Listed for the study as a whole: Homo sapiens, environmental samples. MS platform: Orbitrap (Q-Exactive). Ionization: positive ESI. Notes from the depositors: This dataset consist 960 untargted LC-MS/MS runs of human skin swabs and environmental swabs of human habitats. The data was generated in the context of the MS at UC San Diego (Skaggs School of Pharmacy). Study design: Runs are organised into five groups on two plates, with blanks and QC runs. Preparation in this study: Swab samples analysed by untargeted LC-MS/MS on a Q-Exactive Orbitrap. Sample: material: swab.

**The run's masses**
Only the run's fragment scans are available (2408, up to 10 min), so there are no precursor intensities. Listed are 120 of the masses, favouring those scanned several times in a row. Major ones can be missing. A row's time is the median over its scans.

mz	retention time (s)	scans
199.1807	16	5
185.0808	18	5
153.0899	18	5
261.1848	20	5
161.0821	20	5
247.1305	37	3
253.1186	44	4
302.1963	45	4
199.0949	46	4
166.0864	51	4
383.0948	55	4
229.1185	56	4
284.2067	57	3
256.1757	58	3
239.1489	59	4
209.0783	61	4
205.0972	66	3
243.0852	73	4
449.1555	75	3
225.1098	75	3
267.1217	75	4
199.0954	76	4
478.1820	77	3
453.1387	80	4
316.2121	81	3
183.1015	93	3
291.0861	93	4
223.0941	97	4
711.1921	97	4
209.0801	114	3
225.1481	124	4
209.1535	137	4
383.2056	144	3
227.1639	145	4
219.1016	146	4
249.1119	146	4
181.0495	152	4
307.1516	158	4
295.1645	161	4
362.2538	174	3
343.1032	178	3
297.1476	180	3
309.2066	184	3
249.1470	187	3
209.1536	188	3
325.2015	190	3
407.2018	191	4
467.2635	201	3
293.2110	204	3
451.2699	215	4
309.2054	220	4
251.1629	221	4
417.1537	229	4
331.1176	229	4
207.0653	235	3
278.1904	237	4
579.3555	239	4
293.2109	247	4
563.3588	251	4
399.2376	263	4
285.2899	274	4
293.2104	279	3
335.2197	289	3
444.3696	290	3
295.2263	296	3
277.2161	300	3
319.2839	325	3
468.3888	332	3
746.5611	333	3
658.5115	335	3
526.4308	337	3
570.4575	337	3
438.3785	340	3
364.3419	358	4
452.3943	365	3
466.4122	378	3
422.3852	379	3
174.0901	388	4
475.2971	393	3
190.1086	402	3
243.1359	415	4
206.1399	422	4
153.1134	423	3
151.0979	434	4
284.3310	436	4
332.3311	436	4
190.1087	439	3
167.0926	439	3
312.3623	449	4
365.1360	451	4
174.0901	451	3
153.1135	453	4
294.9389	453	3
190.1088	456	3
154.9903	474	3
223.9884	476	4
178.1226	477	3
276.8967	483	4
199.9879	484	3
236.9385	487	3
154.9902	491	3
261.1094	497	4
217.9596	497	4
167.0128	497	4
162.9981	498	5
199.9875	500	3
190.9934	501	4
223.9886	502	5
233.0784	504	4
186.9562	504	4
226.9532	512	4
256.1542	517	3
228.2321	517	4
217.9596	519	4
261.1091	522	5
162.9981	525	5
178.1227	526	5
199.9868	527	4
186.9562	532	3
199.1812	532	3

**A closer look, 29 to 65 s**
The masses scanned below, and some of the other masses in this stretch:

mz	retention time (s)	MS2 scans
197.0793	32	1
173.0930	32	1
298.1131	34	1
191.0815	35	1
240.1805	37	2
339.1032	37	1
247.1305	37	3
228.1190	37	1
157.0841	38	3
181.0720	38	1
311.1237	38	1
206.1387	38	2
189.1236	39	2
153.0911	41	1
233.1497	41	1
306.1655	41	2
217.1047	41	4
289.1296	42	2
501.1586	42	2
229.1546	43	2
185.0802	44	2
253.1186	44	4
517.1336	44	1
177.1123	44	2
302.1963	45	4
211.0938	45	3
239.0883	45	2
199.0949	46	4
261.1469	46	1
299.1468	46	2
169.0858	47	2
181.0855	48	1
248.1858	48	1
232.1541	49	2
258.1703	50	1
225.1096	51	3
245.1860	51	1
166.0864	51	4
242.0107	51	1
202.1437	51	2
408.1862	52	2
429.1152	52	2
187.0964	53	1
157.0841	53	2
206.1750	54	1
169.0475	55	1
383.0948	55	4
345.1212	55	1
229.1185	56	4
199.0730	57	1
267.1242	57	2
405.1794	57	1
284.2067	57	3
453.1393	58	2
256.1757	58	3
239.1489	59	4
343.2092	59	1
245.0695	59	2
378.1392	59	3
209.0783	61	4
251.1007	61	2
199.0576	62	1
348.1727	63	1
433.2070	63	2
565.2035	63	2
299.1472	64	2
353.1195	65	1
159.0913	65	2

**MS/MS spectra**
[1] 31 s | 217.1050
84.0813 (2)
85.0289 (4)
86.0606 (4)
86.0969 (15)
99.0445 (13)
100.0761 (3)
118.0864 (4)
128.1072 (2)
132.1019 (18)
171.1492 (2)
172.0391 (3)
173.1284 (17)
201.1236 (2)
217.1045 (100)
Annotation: By mass alone: 100.0761 C5H10NO+, 86.0969 C5H12N+, 86.0606 C4H8NO+, 84.0813 C5H10N+.

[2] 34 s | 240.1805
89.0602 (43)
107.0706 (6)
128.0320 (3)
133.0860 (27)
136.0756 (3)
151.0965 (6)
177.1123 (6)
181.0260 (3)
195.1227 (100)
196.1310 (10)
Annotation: Likely 3,6,9,12-Tetraoxatetradecan-1-ol, CCOCCOCCOCCOCCO (C10H22O5, [M+NH4]+). Likely class: Organooxygen compounds.
Annotated peaks: 195.1227 C8H19O5+ (C2H7N lost); 177.1123 C8H17O4+; 151.0965 C6H15O4+ (*OCCOCCOCCO); 107.0706 C4H11O3+ (*OCCOCCO); 89.0602 C4H9O2+
Possible structures for C10H22O5 [M+NH4]+ (probability): 3,6,9,12-Tetraoxatetradecan-1-ol, CCOCCOCCOCCOCCO (0.71); something else (0.29)

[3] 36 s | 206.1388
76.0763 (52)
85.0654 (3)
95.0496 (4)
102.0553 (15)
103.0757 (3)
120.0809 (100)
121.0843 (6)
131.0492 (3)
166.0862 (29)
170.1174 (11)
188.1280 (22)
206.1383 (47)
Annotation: Likely Dexpanthenol, CC(C)(CO)C(O)C(=O)NCCCO (C9H19NO4, [M+H]+).
Annotated peaks: 206.1383 C9H20NO4+ (precursor); 188.1280 C9H18NO3+ (H2O lost); 170.1174 C9H16NO2+ (2 H2O lost); 120.0809 C8H10N+; 102.0553 C4H8NO2+ (*C(=O)NCCCO); 76.0763 C3H10NO+
Possible structures for C9H19NO4 [M+H]+ (probability): Dexpanthenol, CC(C)(CO)C(O)C(=O)NCCCO (0.74); something else (0.26)

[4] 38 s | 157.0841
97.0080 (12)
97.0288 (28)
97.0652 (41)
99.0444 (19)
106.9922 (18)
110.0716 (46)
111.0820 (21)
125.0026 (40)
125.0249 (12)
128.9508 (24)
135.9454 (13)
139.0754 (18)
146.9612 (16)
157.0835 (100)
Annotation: Ion formula probably C6H14NaO3+. The call may need more than this one scan.

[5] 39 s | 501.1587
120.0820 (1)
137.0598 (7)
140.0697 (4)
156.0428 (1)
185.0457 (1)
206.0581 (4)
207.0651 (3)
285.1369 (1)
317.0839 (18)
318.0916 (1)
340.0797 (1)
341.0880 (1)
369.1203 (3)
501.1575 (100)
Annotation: [M+Na]+ of C20H30O13; a weak lead is COc1cc(OC)c(OC2OC(COC3OCC(O)(CO)C3O)C(O)C(O)C2O)c(OC)c1 or something close to it. Likely class: Organooxygen compounds.
Annotated peaks: 501.1575 C20H30NaO13+ (precursor); 341.0880 C15H17O9+; 317.0839 C11H18NaO9+; 207.0651 C11H11O4+; 206.0581 C11H10O4+•; 137.0598 C8H9O2+

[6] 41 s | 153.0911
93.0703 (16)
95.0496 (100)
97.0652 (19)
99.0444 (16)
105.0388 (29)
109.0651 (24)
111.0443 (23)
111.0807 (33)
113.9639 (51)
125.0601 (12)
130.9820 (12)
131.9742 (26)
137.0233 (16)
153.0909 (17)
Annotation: C9H13O2+; most likely C9H12O2 as [M+H]+. No structure assigned.
Annotated peaks: 153.0909 C9H13O2+ (precursor); 125.0601 C7H9O2+ (C2H4 lost); 111.0807 C7H11O+ (C2H2O lost); 111.0443 C6H7O2+ (C3H6 lost); 109.0651 C7H9O+ (C2H4O lost); 99.0444 C5H7O2+ (C4H6 lost); 97.0652 C6H9O+ (C3H4O lost); 95.0496 C6H7O+ (C3H6O lost); 93.0703 C7H9+ (C2H4O2 lost)

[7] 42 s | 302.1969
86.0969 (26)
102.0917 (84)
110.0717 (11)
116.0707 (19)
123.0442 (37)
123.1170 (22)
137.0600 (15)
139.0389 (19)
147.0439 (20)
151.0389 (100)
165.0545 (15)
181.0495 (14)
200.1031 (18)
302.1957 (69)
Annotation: [M+H]+ of C15H27NO5; best candidate, uncertain: CC1(C)CC(OC(=O)CCC(=O)O)CC(C)(C)N1CCO. A better scan would help confirm this.
Annotated peaks: 302.1957 C15H28NO5+ (precursor); 165.0545 C9H9O3+; 151.0389 C8H7O3+; 147.0439 C9H7O2+; 139.0389 C7H7O3+; 137.0600 C8H9O2+; 123.1170 C9H15+; 123.0442 C7H7O2+; 116.0707 C5H10NO2+; 102.0917 C5H12NO+; 86.0969 C5H12N+
Possible structures for C15H27NO5 [M+H]+ (probability): CC1(C)CC(OC(=O)CCC(=O)O)CC(C)(C)N1CCO (0.60); something else (0.40)

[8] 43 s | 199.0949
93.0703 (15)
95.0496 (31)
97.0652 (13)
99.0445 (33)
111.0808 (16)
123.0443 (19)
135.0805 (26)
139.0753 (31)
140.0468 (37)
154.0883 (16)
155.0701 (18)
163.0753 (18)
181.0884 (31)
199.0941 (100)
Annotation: By mass alone: 135.0805 C9H11O+, 123.0443 C7H7O2+, 111.0808 C7H11O+.

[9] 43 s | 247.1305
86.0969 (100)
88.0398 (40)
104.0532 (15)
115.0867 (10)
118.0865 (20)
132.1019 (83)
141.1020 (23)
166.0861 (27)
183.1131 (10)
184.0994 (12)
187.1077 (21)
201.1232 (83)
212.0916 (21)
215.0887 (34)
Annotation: By mass alone: 132.1019 C6H14NO2+, 118.0865 C5H12NO2+, 115.0867 C5H11N2O+, 88.0398 C3H6NO2+, 86.0969 C5H12N+.

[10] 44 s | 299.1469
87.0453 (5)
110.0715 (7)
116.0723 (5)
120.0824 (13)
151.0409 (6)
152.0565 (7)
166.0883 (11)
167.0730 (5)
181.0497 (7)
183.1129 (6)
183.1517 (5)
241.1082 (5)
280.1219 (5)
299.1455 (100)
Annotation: By mass alone: 110.0715 C5H8N3+.

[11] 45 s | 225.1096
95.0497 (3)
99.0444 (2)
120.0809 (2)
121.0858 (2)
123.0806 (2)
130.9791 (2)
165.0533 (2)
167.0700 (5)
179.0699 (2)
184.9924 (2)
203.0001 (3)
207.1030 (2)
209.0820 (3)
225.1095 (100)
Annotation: By mass alone: 121.0858 C5H13O3+, 120.0809 C8H10N+, 99.0444 C5H7O2+.

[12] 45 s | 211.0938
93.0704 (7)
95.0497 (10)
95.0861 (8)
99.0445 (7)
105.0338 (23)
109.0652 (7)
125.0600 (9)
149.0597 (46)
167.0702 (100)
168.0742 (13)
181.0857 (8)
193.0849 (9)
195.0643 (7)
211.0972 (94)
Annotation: By mass alone: 99.0445 C5H7O2+, 95.0861 C7H11+. Ranked ion formulas (unconfirmed): C9H16NaO4+ 0.17.

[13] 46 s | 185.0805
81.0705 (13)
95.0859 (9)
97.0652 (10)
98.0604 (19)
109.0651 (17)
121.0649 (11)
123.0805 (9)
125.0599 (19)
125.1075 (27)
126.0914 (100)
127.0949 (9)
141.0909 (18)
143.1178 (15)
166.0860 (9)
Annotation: The ion is C9H13O4+. Some main peaks are unassigned, so the spectrum may be mixed.

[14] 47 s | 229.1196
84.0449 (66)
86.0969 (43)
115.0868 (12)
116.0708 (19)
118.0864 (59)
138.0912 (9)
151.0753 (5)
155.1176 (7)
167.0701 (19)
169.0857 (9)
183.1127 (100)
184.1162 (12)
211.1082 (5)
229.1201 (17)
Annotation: [M+H]+ of C10H16N2O4; a weak lead is Pyroglutamylvaline, CC(C)C(NC(=O)C1CCC(=O)N1)C(=O)O or something close to it.
Annotated peaks: 229.1201 C10H17N2O4+ (precursor); 211.1082 C10H15N2O3+ (H2O lost); 183.1127 C9H15N2O2+ (CH2O2 lost); 169.0857 C9H13O3+ (CH4N2O lost); 167.0701 C9H11O3+ (CH6N2O lost); 155.1176 C8H15N2O+ (C2H2O3 lost); 151.0753 C9H11O2+ (CH6N2O2 lost); 138.0912 C8H12NO+ (C2H5NO3 lost); 118.0864 C5H12NO2+; 116.0708 C5H10NO2+; 115.0868 C5H11N2O+; 86.0969 C5H12N+; 84.0449 C4H6NO+

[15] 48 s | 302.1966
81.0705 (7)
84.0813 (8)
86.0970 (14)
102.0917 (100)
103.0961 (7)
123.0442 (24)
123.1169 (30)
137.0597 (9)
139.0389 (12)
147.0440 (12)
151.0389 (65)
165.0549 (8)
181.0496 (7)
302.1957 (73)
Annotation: [M+H]+ of C15H27NO5; best candidate, uncertain: CC1(C)CC(OC(=O)CCC(=O)O)CC(C)(C)N1CCO.
Annotated peaks: 302.1957 C15H28NO5+ (precursor); 165.0549 C9H9O3+; 151.0389 C8H7O3+; 147.0440 C9H7O2+; 139.0389 C7H7O3+; 137.0597 C8H9O2+; 123.1169 C9H15+; 123.0442 C7H7O2+; 102.0917 C5H12NO+; 86.0970 C5H12N+; 84.0813 C5H10N+; 81.0705 C6H9+
Possible structures for C15H27NO5 [M+H]+ (probability): CC1(C)CC(OC(=O)CCC(=O)O)CC(C)(C)N1CCO (0.70); something else (0.30)

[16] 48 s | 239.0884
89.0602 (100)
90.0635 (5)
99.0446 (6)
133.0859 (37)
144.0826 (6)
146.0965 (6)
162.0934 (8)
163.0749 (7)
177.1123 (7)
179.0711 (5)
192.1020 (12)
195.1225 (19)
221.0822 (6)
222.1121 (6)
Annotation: By mass alone: 133.0859 C6H13O3+, 99.0446 C5H7O2+, 89.0602 C4H9O2+.

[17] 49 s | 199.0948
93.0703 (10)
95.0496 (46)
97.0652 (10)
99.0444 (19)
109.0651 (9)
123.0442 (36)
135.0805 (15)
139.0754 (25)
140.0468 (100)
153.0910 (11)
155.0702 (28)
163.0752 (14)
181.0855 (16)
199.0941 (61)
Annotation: Losses from the precursor: H2O to 181.0855, 2 H2O to 163.0752. By mass alone: 135.0805 C9H11O+, 123.0442 C7H7O2+, 109.0651 C7H9O+.

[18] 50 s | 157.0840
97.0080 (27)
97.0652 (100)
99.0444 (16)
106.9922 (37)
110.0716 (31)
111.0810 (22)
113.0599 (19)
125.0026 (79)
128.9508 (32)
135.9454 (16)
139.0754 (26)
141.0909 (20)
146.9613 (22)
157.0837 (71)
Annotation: Ion formula probably C6H14NaO3+. The call may need more than this one scan.

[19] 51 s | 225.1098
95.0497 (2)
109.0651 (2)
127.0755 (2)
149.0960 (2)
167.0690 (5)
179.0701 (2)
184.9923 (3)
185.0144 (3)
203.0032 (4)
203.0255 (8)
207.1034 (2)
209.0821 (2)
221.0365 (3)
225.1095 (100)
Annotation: Ion formula probably C10H18NaO4+. A better scan would help confirm this.

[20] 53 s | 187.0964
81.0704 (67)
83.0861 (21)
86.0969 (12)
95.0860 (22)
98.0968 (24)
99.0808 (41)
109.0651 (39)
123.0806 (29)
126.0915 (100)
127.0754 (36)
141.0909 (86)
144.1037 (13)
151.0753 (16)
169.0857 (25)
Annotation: Losses from the precursor: H2O to 169.0857, 2 H2O to 151.0753, CH2O2 to 141.0909, C2H4O2 to 127.0754. By mass alone: 127.0754 C7H11O2+, 126.0915 C7H12NO+, 109.0651 C7H9O+, 99.0808 C6H11O+, 95.0860 C7H11+, 83.0861 C6H11+, 81.0704 C6H9+.

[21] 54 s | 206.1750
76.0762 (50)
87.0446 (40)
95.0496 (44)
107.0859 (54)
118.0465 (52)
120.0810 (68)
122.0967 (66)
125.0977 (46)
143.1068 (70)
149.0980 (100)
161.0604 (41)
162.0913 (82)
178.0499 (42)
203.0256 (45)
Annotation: Ion formula probably C10H24NO3+. A better scan would help confirm this. Some main peaks are unassigned, so the spectrum may be mixed.

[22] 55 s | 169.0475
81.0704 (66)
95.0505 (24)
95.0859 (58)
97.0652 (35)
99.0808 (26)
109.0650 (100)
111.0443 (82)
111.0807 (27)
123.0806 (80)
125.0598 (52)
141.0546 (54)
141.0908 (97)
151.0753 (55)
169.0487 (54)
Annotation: Ion formula probably C6H10NaO4+. A better scan would help confirm this. Some main peaks are unassigned, so the spectrum may be mixed.

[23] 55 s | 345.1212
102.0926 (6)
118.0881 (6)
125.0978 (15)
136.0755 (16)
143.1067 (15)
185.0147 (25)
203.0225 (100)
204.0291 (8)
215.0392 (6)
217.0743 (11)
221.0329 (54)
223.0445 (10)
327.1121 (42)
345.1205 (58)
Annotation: Losses from the precursor: H2O to 327.1121. Ranked ion formulas (unconfirmed): C14H22N2O6P+ 0.62. If right, neutral C14H21N2O6P, [M+H]+. If C14H22N2O6P+: assigned ions: 327.1121 C14H20N2O5P+, 221.0329 C6H10N2O5P+, 217.0743 C8H14N2O3P+, 203.0225 C6H8N2O4P+, 143.1067 C8H15O2+, 136.0755 C8H10NO+.

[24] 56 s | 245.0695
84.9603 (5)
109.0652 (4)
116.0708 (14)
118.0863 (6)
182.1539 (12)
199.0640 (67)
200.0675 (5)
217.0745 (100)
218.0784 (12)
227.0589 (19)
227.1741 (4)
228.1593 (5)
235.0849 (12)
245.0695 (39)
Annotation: Likely metal adduct ion. A better scan would help confirm this.

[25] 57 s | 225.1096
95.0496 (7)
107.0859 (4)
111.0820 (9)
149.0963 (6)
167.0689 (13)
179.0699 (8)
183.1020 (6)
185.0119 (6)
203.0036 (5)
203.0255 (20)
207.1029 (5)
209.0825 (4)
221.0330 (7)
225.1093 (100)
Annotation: Not annotated.

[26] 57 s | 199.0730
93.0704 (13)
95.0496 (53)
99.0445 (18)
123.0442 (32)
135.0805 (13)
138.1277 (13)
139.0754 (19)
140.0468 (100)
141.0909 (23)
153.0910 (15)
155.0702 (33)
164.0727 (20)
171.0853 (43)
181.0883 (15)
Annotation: The ion is C11H12NaO2+. Another ion of the same compound would help confirm this. Some main peaks are unassigned, so the spectrum may be mixed.

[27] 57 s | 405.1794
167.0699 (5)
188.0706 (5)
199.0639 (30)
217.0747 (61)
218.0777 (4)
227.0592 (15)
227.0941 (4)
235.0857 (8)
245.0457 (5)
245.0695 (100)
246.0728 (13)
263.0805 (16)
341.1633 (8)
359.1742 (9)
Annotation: Ranked ion formulas (unconfirmed): C16H29N4O6S+ 0.23.

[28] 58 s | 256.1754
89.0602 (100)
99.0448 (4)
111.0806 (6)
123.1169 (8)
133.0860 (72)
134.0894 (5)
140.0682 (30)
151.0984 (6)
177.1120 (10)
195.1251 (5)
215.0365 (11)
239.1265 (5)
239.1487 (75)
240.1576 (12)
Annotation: Likely pentaethylene glycol, OCCOCCOCCOCCOCCO (C10H22O6, [M+NH4]+). Likely class: Organooxygen compounds.
Annotated peaks: 239.1487 C10H23O6+ (NH3 lost); 177.1120 C8H17O4+ (*CCOCCOCCOCCO); 133.0860 C6H13O3+ (*CCOCCOCCO); 123.1169 C9H15+; 111.0806 C7H11O+; 99.0448 C5H7O2+; 89.0602 C4H9O2+ (*CCOCCO)
Possible structures for C10H22O6 [M+NH4]+ (probability): pentaethylene glycol, OCCOCCOCCOCCOCCO (0.80); something else (0.20)

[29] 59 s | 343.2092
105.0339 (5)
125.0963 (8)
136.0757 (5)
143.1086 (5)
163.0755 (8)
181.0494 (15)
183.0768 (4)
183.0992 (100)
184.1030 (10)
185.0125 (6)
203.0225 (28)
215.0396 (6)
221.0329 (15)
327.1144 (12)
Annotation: Ion formula probably C16H32NaO6+.
Annotated peaks: 183.0992 C8H16NaO3+; 163.0755 C10H11O2+; 125.0963 C8H13O+; 105.0339 C7H5O+

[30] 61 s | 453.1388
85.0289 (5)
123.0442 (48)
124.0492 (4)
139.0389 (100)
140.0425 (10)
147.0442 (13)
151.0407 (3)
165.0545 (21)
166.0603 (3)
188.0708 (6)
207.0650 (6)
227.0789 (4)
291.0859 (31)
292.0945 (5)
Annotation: [M+H]+ of C21H24O11; a weak lead is Catechin 7-O-glucopyranoside, OCC1OC(Oc2cc(O)c3c(c2)OC(c2ccc(O)c(O)c2)C(O)C3)C(O)C(O)C1O or something close to it. Likely class: Flavonoids.
Annotated peaks: 291.0859 C15H15O6+; 207.0650 C11H11O4+; 165.0545 C9H9O3+; 147.0442 C9H7O2+; 139.0389 C7H7O3+; 123.0442 C7H7O2+; 85.0289 C4H5O2+

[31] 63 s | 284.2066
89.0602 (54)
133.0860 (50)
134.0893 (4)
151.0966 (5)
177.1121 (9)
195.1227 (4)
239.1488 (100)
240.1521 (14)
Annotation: [M+NH4]+ of C12H26O6; best candidate, uncertain: 3,6,9,12,15-Pentaoxaheptadecan-1-ol, CCOCCOCCOCCOCCOCCO. Likely class: Organooxygen compounds.
Annotated peaks: 239.1488 C10H23O6+ (C2H7N lost); 151.0966 C6H15O4+; 133.0860 C6H13O3+; 89.0602 C4H9O2+
Possible structures for C12H26O6 [M+NH4]+ (probability): 3,6,9,12,15-Pentaoxaheptadecan-1-ol, CCOCCOCCOCCOCCOCCO (0.55); something else (0.45)

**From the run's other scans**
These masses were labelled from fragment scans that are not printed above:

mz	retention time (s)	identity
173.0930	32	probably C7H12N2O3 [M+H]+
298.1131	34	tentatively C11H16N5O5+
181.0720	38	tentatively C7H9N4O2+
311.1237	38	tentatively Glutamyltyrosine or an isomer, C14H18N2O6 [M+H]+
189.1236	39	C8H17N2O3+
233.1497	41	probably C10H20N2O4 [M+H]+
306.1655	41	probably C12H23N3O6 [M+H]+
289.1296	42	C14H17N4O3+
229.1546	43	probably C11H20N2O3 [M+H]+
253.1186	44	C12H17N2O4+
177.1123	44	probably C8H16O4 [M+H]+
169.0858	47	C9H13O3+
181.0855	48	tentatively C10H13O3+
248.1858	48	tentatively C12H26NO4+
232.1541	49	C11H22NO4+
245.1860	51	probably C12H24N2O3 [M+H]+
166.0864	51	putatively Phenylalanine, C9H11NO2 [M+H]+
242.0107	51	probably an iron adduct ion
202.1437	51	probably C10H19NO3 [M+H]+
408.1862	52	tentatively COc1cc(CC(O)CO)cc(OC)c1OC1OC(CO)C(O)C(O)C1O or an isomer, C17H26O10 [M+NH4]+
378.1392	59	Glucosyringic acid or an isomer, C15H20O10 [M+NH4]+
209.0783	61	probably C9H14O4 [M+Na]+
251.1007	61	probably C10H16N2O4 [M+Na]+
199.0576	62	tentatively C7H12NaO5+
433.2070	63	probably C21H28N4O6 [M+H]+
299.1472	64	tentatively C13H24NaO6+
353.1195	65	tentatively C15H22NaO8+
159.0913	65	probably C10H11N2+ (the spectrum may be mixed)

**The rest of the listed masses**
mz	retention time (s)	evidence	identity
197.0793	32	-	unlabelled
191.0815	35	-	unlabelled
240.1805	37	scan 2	likely 3,6,9,12-Tetraoxatetradecan-1-ol, C10H22O5 [M+NH4]+, usually a lab contaminant
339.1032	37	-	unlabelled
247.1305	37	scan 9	unlabelled
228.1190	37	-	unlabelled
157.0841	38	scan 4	tentatively C6H14NaO3+
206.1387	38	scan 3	likely Dexpanthenol, C9H19NO4 [M+H]+
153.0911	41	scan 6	probably C9H12O2 [M+H]+
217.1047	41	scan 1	unlabelled
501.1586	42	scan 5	tentatively COc1cc(OC)c(OC2OC(COC3OCC(O)(CO)C3O)C(O)C(O)C2O)c(OC)c1 or an isomer, C20H30O13 [M+Na]+
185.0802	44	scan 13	probably C9H13O4+ (the spectrum may be mixed)
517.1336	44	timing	probably [M+K]+ of the molecule that gives 501.1586 (C20H30O13)
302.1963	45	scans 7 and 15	tentatively CC1(C)CC(OC(=O)CCC(=O)O)CC(C)(C)N1CCO, C15H27NO5 [M+H]+, usually a lab contaminant
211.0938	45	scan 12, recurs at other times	unlabelled (perhaps background, or a peak's tail)
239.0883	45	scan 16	unlabelled
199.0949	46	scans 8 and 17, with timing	probably [M+Na]+ of the molecule that gives 177.1123 (C8H16O4)
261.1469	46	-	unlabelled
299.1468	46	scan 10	unlabelled
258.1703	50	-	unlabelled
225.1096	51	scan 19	tentatively C10H18NaO4+
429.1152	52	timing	probably [M+K]+ of the molecule that gives 408.1862 (tentatively COc1cc(CC(O)CO)cc(OC)c1OC1OC(CO)C(O)C(O)C1O or an isomer)
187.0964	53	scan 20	unlabelled
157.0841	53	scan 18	tentatively C6H14NaO3+
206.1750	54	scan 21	tentatively C10H24NO3+ (the spectrum may be mixed)
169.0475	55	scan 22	tentatively C6H10NaO4+ (the spectrum may be mixed)
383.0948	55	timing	probably [M+Na]+ of the molecule that gives 378.1392 (Glucosyringic acid or an isomer)
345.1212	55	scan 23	unlabelled
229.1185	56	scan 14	tentatively Pyroglutamylvaline or an isomer, C10H16N2O4 [M+H]+
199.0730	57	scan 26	probably C11H12NaO2+ (the spectrum may be mixed)
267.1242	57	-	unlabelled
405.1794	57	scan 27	unlabelled
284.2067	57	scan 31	tentatively 3,6,9,12,15-Pentaoxaheptadecan-1-ol, C12H26O6 [M+NH4]+, usually a lab contaminant
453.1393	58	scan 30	tentatively Catechin 7-O-glucopyranoside or an isomer, C21H24O11 [M+H]+
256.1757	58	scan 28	likely pentaethylene glycol, C10H22O6 [M+NH4]+, usually a lab contaminant
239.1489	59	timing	probably [M+H]+ of the molecule that gives 256.1757 (likely pentaethylene glycol), usually a lab contaminant
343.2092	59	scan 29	tentatively C16H32NaO6+
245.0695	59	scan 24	probably a metal adduct ion
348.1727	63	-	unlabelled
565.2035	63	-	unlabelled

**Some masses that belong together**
- At 42 s, 2 masses probably come from one molecule, tentatively COc1cc(OC)c(OC2OC(COC3OCC(O)(CO)C3O)C(O)C(O)C2O)c(OC)c1 or an isomer (C20H30O13): 501.1586 [M+Na]+ and 517.1336 [M+K]+.
- At 44 s, 2 masses probably come from one molecule, C8H16O4: 177.1123 [M+H]+ and 199.0949 [M+Na]+.
- At 52 s, 2 masses probably come from one molecule, tentatively COc1cc(CC(O)CO)cc(OC)c1OC1OC(CO)C(O)C(O)C1O or an isomer (C17H26O10): 408.1862 [M+NH4]+ and 429.1152 [M+K]+.
- At 58 s, 2 masses probably come from one molecule, likely pentaethylene glycol (C10H22O6), usually a lab contaminant: 256.1757 [M+NH4]+ and 239.1489 [M+H]+.
- At 59 s, 2 masses probably come from one molecule, Glucosyringic acid or an isomer (C15H20O10): 378.1392 [M+NH4]+ and 383.0948 [M+Na]+.